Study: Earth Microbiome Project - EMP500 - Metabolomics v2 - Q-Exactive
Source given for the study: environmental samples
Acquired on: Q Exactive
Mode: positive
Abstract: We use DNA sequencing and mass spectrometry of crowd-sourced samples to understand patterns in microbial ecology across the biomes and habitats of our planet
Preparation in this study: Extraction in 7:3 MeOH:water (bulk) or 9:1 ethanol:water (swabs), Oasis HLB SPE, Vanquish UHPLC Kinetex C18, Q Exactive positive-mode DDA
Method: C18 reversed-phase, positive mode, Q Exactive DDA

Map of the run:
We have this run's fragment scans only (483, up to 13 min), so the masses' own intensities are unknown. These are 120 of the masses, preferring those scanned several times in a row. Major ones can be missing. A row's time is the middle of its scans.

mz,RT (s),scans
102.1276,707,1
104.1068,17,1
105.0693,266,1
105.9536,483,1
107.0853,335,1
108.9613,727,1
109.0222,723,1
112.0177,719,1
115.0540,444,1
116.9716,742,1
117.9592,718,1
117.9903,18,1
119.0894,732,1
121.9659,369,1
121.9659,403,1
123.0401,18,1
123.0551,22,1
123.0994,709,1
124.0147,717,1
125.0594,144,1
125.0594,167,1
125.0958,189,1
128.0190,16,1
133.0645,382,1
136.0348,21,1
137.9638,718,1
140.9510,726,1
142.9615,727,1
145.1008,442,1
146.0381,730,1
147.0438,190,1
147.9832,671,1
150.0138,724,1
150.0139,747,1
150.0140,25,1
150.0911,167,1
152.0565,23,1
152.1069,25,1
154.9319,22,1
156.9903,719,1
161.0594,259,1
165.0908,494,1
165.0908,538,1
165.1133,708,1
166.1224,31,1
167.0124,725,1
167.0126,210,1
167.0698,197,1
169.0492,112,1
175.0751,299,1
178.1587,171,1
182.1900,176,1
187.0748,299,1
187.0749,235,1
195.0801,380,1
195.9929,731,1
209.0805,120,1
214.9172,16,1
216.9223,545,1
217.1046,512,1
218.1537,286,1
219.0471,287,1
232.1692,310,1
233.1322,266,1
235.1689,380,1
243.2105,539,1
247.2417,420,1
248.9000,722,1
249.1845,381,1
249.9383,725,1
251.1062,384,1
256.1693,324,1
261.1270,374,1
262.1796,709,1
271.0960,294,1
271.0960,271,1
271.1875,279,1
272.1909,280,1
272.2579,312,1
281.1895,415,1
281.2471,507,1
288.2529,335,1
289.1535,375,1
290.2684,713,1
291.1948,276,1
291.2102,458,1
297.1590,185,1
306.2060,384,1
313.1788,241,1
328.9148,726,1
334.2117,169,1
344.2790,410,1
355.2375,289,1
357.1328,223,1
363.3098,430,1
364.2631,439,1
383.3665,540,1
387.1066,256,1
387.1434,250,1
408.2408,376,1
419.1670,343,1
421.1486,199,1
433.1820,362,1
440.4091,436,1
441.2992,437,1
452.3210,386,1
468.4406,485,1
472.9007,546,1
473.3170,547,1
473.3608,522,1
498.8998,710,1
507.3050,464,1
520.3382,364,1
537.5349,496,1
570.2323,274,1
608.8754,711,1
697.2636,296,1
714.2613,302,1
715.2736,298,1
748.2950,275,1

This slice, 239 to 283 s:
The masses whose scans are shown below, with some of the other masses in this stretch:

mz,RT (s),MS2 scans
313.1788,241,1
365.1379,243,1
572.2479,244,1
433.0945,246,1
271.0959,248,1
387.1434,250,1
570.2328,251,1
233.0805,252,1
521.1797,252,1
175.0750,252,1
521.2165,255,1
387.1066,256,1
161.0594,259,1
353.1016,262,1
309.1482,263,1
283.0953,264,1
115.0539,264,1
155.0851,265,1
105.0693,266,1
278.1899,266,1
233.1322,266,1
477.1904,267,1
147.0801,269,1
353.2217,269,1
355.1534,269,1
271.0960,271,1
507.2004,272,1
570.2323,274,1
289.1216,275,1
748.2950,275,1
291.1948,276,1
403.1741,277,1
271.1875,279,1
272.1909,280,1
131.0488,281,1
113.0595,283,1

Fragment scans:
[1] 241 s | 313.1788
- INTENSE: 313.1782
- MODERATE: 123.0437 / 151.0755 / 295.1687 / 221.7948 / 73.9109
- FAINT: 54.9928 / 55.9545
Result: Tentative composition C20H25O3+.
Fragment ions: 313.1782 = C20H25O3+ precursor; 295.1687 = C20H23O2+ (loss of H2O); 151.0755 = C9H11O2+; 123.0437 = C7H7O2+
Candidates for C20H24O3 [M+H]+, with the chance of each: 2-Hydroxyethinylestradiol, C#CC1(O)CCC2C3CCc4cc(O)c(O)cc4C3CCC21C: 11%; none of these: 89%

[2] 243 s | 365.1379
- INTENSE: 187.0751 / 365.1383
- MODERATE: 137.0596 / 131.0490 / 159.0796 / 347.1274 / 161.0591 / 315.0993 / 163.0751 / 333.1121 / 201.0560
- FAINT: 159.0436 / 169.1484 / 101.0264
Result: Composition C22H21O5+; not identified further.
Fragment ions: 365.1383 = C22H21O5+ precursor; 347.1274 = C22H19O4+ (loss of H2O); 333.1121 = C21H17O4+ (loss of CH4O); 187.0751 = C12H11O2+; 163.0751 = C10H11O2+; 161.0591 = C10H9O2+; 159.0796 = C11H11O+; 159.0436 = C10H7O2+; 137.0596 = C8H9O2+; 131.0490 = C9H7O+

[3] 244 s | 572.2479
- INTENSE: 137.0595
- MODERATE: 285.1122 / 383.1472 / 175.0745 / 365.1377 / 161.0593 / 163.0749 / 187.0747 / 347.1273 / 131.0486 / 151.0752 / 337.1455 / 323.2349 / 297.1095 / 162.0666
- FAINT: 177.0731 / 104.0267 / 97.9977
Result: Ion C30H38NO10+, likely [M+NH4]+ of C30H34O10; structure open.
Fragment ions: 383.1472 = C22H23O6+; 365.1377 = C22H21O5+; 347.1273 = C22H19O4+; 285.1122 = C17H17O4+; 187.0747 = C12H11O2+; 175.0745 = C11H11O2+; 163.0749 = C10H11O2+; 161.0593 = C10H9O2+; 151.0752 = C9H11O2+; 137.0595 = C8H9O2+; 131.0486 = C9H7O+

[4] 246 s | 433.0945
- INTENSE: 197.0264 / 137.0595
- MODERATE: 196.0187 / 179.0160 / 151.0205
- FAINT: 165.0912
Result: Formula C21H20O8S ([M+H]+), rings plus double bonds: 12. No structure assigned.
Fragment ions: 197.0264 = C9H9O3S+; 196.0187 = C9H8O3S+•; 179.0160 = C9H7O2S+; 151.0205 = C8H7OS+; 137.0595 = C8H9O2+

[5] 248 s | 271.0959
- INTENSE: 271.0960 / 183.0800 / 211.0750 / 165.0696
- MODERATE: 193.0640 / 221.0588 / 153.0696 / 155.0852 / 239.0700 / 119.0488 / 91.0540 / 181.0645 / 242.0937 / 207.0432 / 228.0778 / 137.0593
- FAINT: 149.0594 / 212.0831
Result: [M+H]+ of C16H14O4; a weak lead is COc1cc(C=Cc2ccc(O)c(C=O)c2)ccc1O or something close to it. Class: Stilbenes.
Fragment ions: 271.0960 = C16H15O4+ precursor; 242.0937 = C15H14O3+•; 239.0700 = C15H11O3+ (loss of CH4O); 221.0588 = C15H9O2+; 211.0750 = C14H11O2+ (loss of C2H4O2); 193.0640 = C14H9O+ (loss of C2H6O3); 183.0800 = C13H11O+ (loss of C3H4O3); 181.0645 = C13H9O+ (loss of C3H6O3); 165.0696 = C13H9+; 155.0852 = C12H11+; 153.0696 = C12H9+; 149.0594 = C9H9O2+; 137.0593 = C8H9O2+; 119.0488 = C8H7O+; 91.0540 = C7H7+
Candidates for C16H14O4 [M+H]+, with the chance of each: COc1cc(C=Cc2ccc(O)c(C=O)c2)ccc1O: 12%; COc1cc(C=Cc2ccc(O)cc2)cc(C=O)c1O (in silico): 5%; none of these: 83%

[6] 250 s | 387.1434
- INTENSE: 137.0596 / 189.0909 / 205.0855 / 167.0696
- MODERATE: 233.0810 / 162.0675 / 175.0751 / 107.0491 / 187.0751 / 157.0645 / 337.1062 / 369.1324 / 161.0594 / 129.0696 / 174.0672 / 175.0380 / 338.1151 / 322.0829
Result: [M+H]+ of C21H22O7; a weak lead is COc1cc(CC2COC(=O)C2=Cc2cc(OC)c(O)c(OC)c2)ccc1O or something close to it. Class: Furanoid lignans.
Fragment ions: 369.1324 = C21H21O6+ (loss of H2O); 338.1151 = C20H18O5+•; 337.1062 = C20H17O5+; 322.0829 = C19H14O5+•; 233.0810 = C13H13O4+; 205.0855 = C12H13O3+; 189.0909 = C12H13O2+; 187.0751 = C12H11O2+; 175.0751 = C11H11O2+; 175.0380 = C10H7O3+; 174.0672 = C11H10O2+•; 167.0696 = C9H11O3+; 162.0675 = C10H10O2+•; 161.0594 = C10H9O2+; 157.0645 = C11H9O+; 137.0596 = C8H9O2+; 129.0696 = C10H9+; 107.0491 = C7H7O+

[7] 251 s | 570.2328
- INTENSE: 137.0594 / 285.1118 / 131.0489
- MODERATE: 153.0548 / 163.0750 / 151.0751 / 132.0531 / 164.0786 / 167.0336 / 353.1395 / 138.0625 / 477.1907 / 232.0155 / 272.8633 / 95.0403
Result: Tentative composition C30H36NO10+.
Fragment ions: 477.1907 = C28H29O7+ (loss of C2H7NO3); 285.1118 = C17H17O4+; 167.0336 = C8H7O4+; 163.0750 = C10H11O2+; 153.0548 = C8H9O3+; 151.0751 = C9H11O2+; 137.0594 = C8H9O2+; 131.0489 = C9H7O+

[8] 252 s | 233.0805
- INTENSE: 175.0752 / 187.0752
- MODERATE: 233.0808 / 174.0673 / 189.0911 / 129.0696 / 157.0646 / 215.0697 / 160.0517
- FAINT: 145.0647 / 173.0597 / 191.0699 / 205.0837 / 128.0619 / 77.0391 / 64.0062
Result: Composition C13H13O4+; not identified further.
Fragment ions: 233.0808 = C13H13O4+ precursor; 215.0697 = C13H11O3+ (loss of H2O); 189.0911 = C12H13O2+ (loss of CO2); 187.0752 = C12H11O2+ (loss of CH2O2); 175.0752 = C11H11O2+ (loss of C2H2O2); 174.0673 = C11H10O2+•; 157.0646 = C11H9O+ (loss of C2H4O3); 145.0647 = C10H9O+ (loss of C3H4O3); 129.0696 = C10H9+

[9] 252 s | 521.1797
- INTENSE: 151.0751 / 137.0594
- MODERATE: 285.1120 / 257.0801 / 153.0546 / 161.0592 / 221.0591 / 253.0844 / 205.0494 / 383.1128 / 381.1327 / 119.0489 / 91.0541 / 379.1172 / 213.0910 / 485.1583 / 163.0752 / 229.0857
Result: Tentative composition C29H29O9+.
Fragment ions: 485.1583 = C29H25O7+ (loss of 2 H2O); 383.1128 = C21H19O7+; 381.1327 = C22H21O6+; 379.1172 = C22H19O6+; 285.1120 = C17H17O4+; 257.0801 = C15H13O4+; 229.0857 = C14H13O3+; 221.0591 = C15H9O2+; 213.0910 = C14H13O2+; 205.0494 = C11H9O4+; 163.0752 = C10H11O2+; 161.0592 = C10H9O2+; 153.0546 = C8H9O3+; 151.0751 = C9H11O2+; 137.0594 = C8H9O2+; 119.0489 = C8H7O+; 91.0541 = C7H7+

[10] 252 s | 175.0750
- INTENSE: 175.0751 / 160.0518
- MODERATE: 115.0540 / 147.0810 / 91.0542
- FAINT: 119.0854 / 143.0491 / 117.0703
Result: Composition C11H11O2+; not identified further.
Fragment ions: 175.0751 = C11H11O2+ precursor; 160.0518 = C10H8O2+•; 147.0810 = C10H11O+ (loss of CO); 143.0491 = C10H7O+ (loss of CH4O); 119.0854 = C9H11+ (loss of C2O2); 117.0703 = C9H9+ (loss of C2H2O2); 115.0540 = C9H7+ (loss of C2H4O2); 91.0542 = C7H7+ (loss of C4H4O2)
Candidates, with the chance of each: Dehydrozingerone, COc1cc(C=CC(C)=O)ccc1O as [M+H-H2O]+: 27%; 8-Methoxynaphthalene-1-ol, COc1cccc2cccc(O)c12 as [M+H]+: 6%; none of these: 67%

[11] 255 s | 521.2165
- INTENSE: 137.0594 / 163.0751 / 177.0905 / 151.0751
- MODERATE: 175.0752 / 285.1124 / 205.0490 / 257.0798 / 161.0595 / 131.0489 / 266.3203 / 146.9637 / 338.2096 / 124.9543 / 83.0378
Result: Composition C30H33O8+; not identified further.
Fragment ions: 285.1124 = C17H17O4+; 257.0798 = C15H13O4+; 205.0490 = C11H9O4+; 177.0905 = C11H13O2+; 175.0752 = C11H11O2+; 163.0751 = C10H11O2+; 161.0595 = C10H9O2+; 151.0751 = C9H11O2+; 137.0594 = C8H9O2+; 131.0489 = C9H7O+
Candidates, with the chance of each: COc1cc(C(Oc2ccc(C=CCO)cc2OC)C(CO)Oc2ccc(C=CCO)cc2OC)ccc1O as [M+H-H2O]+: 21%; COCC1c2cc(CC3C(=O)OCC3Cc3ccc(O)c(OC)c3)ccc2OC1c1ccc(O)c(OC)c1 as [M+H]+: 4%; none of these: 75%

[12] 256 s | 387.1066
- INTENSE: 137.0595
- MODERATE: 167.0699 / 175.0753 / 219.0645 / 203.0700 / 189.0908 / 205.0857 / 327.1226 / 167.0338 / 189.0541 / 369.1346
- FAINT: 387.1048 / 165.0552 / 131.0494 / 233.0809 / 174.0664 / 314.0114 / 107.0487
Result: Tentative composition C20H19O8+.
Fragment ions: 387.1048 = C20H19O8+ precursor; 233.0809 = C13H13O4+; 219.0645 = C12H11O4+; 205.0857 = C12H13O3+; 203.0700 = C12H11O3+; 189.0908 = C12H13O2+; 189.0541 = C11H9O3+; 175.0753 = C11H11O2+; 167.0699 = C9H11O3+; 167.0338 = C8H7O4+; 165.0552 = C9H9O3+; 137.0595 = C8H9O2+; 131.0494 = C9H7O+

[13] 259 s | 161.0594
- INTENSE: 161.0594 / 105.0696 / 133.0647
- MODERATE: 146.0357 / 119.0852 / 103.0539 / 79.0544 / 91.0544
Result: Composition C10H9O2+; not identified further.
Fragment ions: 161.0594 = C10H9O2+ precursor; 146.0357 = C9H6O2+•; 133.0647 = C9H9O+ (loss of CO); 105.0696 = C8H9+ (loss of C2O2); 103.0539 = C8H7+ (loss of C2H2O2); 91.0544 = C7H7+ (loss of C3H2O2); 79.0544 = C6H7+ (loss of C4H2O2)

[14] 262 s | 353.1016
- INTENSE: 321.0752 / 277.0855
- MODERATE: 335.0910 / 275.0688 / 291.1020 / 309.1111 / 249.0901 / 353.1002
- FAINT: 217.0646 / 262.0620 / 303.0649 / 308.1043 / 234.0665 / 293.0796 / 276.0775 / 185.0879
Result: Composition C20H17O6+; not identified further.
Fragment ions: 353.1002 = C20H17O6+ precursor; 335.0910 = C20H15O5+ (loss of H2O); 321.0752 = C19H13O5+ (loss of CH4O); 309.1111 = C19H17O4+ (loss of CO2); 291.1020 = C19H15O3+ (loss of CH2O3); 277.0855 = C18H13O3+ (loss of C2H4O3); 249.0901 = C17H13O2+; 217.0646 = C16H9O+

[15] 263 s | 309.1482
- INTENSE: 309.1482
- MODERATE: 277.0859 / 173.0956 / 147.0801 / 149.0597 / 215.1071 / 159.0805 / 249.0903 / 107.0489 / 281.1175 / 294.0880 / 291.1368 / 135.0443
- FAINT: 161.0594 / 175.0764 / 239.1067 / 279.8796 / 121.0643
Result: Composition C20H21O3+; not identified further.
Fragment ions: 309.1482 = C20H21O3+ precursor; 291.1368 = C20H19O2+ (loss of H2O); 281.1175 = C18H17O3+ (loss of C2H4); 249.0903 = C17H13O2+ (loss of C3H8O); 239.1067 = C16H15O2+ (loss of C4H6O); 215.1071 = C14H15O2+ (loss of C6H6O); 173.0956 = C12H13O+; 161.0594 = C10H9O2+; 159.0805 = C11H11O+; 149.0597 = C9H9O2+; 147.0801 = C10H11O+; 135.0443 = C8H7O2+; 121.0643 = C8H9O+; 107.0489 = C7H7O+

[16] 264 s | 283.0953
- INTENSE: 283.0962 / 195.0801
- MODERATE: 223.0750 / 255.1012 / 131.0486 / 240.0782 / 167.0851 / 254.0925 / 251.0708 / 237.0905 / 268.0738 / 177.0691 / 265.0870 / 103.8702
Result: Ion C17H15O4+, likely [M+H]+ of C17H14O4; structure open.
Fragment ions: 283.0962 = C17H15O4+ precursor; 255.1012 = C16H15O3+ (loss of CO); 254.0925 = C16H14O3+•; 251.0708 = C16H11O3+ (loss of CH4O); 240.0782 = C15H12O3+•; 237.0905 = C16H13O2+ (loss of CH2O2); 223.0750 = C15H11O2+ (loss of C2H4O2); 195.0801 = C14H11O+ (loss of C3H4O3); 177.0691 = C14H9+; 167.0851 = C13H11+; 131.0486 = C9H7O+
Candidates for C17H14O4 [M+H]+, with the chance of each: COc1cc(-c2oc3ccc(C=O)cc3c2C)ccc1O: 11%; none of these: 89%

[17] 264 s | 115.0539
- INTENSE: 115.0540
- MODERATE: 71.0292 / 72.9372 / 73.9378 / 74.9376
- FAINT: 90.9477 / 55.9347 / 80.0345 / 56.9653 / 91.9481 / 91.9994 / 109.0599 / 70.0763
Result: Likely inorganic or metal-containing ion. A better scan would help confirm this.

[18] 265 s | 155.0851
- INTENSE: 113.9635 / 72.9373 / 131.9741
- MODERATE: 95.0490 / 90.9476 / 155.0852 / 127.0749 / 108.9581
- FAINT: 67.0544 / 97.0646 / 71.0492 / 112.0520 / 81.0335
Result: Tentative composition C12H11+. May be an in-source fragment. Much of the strong signal is not assigned to this ion.

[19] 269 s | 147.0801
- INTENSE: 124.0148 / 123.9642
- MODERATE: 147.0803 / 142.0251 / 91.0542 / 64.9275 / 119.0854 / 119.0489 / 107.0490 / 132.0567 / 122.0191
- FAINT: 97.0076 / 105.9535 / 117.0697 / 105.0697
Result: Composition C10H11O+; not identified further. Much of the strong signal is not assigned to this ion.

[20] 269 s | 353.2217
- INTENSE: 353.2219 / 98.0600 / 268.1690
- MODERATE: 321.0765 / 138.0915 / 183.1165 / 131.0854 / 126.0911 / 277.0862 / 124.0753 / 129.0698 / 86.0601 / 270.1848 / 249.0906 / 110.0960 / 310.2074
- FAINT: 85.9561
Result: Composition C22H29N2O2+; not identified further.
Fragment ions: 353.2219 = C22H29N2O2+ precursor; 270.1848 = C18H24NO+ (loss of C4H5NO); 268.1690 = C18H22NO+ (loss of C4H7NO); 183.1165 = C14H15+; 138.0915 = C8H12NO+; 131.0854 = C10H11+; 129.0698 = C10H9+; 126.0911 = C7H12NO+; 124.0753 = C7H10NO+; 110.0960 = C7H12N+; 98.0600 = C5H8NO+; 86.0601 = C4H8NO+

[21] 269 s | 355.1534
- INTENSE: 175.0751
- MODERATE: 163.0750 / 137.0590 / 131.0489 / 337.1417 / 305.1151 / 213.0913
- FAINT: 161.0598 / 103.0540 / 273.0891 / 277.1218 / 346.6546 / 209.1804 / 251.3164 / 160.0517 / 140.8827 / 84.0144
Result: Composition C21H23O5+; not identified further.
Fragment ions: 213.0913 = C14H13O2+; 175.0751 = C11H11O2+; 163.0750 = C10H11O2+; 161.0598 = C10H9O2+; 137.0590 = C8H9O2+; 131.0489 = C9H7O+

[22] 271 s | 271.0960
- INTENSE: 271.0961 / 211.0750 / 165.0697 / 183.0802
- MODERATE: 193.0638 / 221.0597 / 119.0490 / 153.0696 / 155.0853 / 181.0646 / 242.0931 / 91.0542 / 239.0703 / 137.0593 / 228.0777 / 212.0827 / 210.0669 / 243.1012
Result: [M+H]+ of C16H14O4; a weak lead is COc1cc(C=Cc2ccc(O)c(C=O)c2)ccc1O or something close to it.
Fragment ions: 271.0961 = C16H15O4+ precursor; 243.1012 = C15H15O3+ (loss of CO); 242.0931 = C15H14O3+•; 239.0703 = C15H11O3+ (loss of CH4O); 228.0777 = C14H12O3+•; 221.0597 = C15H9O2+; 212.0827 = C14H12O2+•; 211.0750 = C14H11O2+ (loss of C2H4O2); 210.0669 = C14H10O2+•; 193.0638 = C14H9O+ (loss of C2H6O3); 183.0802 = C13H11O+ (loss of C3H4O3); 181.0646 = C13H9O+ (loss of C3H6O3); 165.0697 = C13H9+; 155.0853 = C12H11+; 153.0696 = C12H9+; 137.0593 = C8H9O2+; 119.0490 = C8H7O+; 91.0542 = C7H7+
Candidates for C16H14O4 [M+H]+, with the chance of each: COc1cc(C=Cc2ccc(O)c(C=O)c2)ccc1O: 12%; COc1cc(C=Cc2ccc(O)cc2)cc(C=O)c1O (in silico): 5%; none of these: 83%

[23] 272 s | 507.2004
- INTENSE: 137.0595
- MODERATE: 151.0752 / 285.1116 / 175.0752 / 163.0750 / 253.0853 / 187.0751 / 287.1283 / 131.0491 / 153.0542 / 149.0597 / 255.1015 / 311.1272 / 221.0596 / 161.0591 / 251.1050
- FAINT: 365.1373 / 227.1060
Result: Composition C29H31O8+; not identified further.
Fragment ions: 365.1373 = C22H21O5+; 311.1272 = C19H19O4+; 287.1283 = C17H19O4+; 285.1116 = C17H17O4+; 255.1015 = C16H15O3+; 253.0853 = C16H13O3+; 227.1060 = C15H15O2+; 221.0596 = C15H9O2+; 187.0751 = C12H11O2+; 175.0752 = C11H11O2+; 163.0750 = C10H11O2+; 161.0591 = C10H9O2+; 153.0542 = C8H9O3+; 151.0752 = C9H11O2+; 149.0597 = C9H9O2+; 137.0595 = C8H9O2+; 131.0491 = C9H7O+

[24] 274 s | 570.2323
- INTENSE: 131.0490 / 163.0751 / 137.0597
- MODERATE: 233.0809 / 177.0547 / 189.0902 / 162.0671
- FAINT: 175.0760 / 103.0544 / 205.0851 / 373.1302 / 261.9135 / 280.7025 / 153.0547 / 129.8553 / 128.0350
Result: Ion C30H36NO10+, likely [M+NH4]+ of C30H32O10; structure open.
Fragment ions: 233.0809 = C13H13O4+; 205.0851 = C12H13O3+; 189.0902 = C12H13O2+; 177.0547 = C10H9O3+; 175.0760 = C11H11O2+; 163.0751 = C10H11O2+; 137.0597 = C8H9O2+; 131.0490 = C9H7O+; 103.0544 = C8H7+

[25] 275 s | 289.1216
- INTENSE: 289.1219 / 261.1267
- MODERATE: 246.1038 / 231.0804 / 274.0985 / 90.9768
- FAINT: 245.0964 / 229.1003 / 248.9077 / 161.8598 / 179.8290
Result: Composition C20H17O2+; not identified further.
Fragment ions: 289.1219 = C20H17O2+ precursor; 274.0985 = C19H14O2+•; 261.1267 = C19H17O+ (loss of CO); 246.1038 = C18H14O+•; 245.0964 = C18H13O+ (loss of C2H4O); 231.0804 = C17H11O+ (loss of C3H6O); 229.1003 = C18H13+ (loss of C2H4O2)

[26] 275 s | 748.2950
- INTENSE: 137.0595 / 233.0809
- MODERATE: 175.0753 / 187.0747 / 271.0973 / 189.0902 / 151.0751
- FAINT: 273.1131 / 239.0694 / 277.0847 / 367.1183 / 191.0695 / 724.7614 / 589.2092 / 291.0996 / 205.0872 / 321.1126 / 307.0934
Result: Ion C40H46NO13+, likely [M+NH4]+ of C40H42O13; structure open. Class: Furanoid lignans.
Fragment ions: 239.0694 = C15H11O3+; 233.0809 = C13H13O4+; 189.0902 = C12H13O2+; 187.0747 = C12H11O2+; 175.0753 = C11H11O2+; 151.0751 = C9H11O2+; 137.0595 = C8H9O2+

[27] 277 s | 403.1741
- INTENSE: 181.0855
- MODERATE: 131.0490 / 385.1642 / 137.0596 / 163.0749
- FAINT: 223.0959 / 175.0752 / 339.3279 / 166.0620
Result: Ion C22H27O7+, likely [M+H]+ of C22H26O7; structure open.
Fragment ions: 385.1642 = C22H25O6+ (loss of H2O); 223.0959 = C12H15O4+; 181.0855 = C10H13O3+; 175.0752 = C11H11O2+; 163.0749 = C10H11O2+; 137.0596 = C8H9O2+; 131.0490 = C9H7O+
Candidates for C22H26O7 [M+H]+, with the chance of each: Hernanol, COc1cc(CC2COC(=O)C2Cc2cc(OC)c(OC)c(OC)c2)ccc1O: 48%; none of these: 52%

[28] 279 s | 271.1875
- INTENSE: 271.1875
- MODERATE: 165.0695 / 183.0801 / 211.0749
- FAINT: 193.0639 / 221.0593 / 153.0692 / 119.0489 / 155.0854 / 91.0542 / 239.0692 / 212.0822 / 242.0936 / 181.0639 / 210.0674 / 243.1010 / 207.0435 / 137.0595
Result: Tentative composition C13H28NaO4+. Another ion of the same compound would help confirm this.

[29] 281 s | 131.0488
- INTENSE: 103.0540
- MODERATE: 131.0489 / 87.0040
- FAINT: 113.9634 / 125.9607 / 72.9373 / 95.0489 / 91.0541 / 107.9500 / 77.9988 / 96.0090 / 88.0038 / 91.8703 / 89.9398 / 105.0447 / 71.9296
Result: C9H8O2, seen as [M+H-H2O]+. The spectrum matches Cinnamic acid, C(=O)(O)C=Cc1ccccc1 (MSI level 2).
Fragment ions: 131.0489 = C9H7O+ precursor; 103.0540 = C8H7+ (loss of CO)

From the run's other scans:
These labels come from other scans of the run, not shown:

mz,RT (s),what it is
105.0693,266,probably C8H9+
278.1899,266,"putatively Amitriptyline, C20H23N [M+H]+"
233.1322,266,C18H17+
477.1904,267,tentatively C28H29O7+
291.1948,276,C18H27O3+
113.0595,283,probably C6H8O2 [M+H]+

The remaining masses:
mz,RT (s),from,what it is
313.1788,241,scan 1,tentatively C20H25O3+
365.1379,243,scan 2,C22H21O5+
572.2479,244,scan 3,probably C30H34O10 [M+NH4]+
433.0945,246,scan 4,probably C21H20O8S [M+H]+
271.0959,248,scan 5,"tentatively COc1cc(C=Cc2ccc(O)c(C=O)c2)ccc1O or an isomer, C16H14O4 [M+H]+"
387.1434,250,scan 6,"tentatively COc1cc(CC2COC(=O)C2=Cc2cc(OC)c(O)c(OC)c2)ccc1O or an isomer, C21H22O7 [M+H]+"
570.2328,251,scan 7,tentatively C30H36NO10+
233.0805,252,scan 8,C13H13O4+
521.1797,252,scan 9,tentatively C29H29O9+
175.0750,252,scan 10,C11H11O2+
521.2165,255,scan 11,C30H33O8+
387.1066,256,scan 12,tentatively C20H19O8+
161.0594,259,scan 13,C10H9O2+
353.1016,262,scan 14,C20H17O6+
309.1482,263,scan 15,C20H21O3+
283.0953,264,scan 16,probably C17H14O4 [M+H]+
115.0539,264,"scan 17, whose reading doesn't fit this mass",unassigned
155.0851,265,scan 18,tentatively C12H11+ (the spectrum may be mixed)
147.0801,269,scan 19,probably C10H11O+ (the spectrum may be mixed)
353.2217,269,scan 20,C22H29N2O2+
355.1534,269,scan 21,C21H23O5+
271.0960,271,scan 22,"tentatively COc1cc(C=Cc2ccc(O)c(C=O)c2)ccc1O or an isomer, C16H14O4 [M+H]+"
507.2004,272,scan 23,C29H31O8+
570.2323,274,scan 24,probably C30H32O10 [M+NH4]+
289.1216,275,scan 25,C20H17O2+
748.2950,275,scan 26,probably C40H42O13 [M+NH4]+
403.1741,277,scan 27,probably C22H26O7 [M+H]+
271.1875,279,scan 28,tentatively C13H28NaO4+
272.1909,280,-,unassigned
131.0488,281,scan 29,"putatively Cinnamic acid, C9H8O2 [M+H-H2O]+"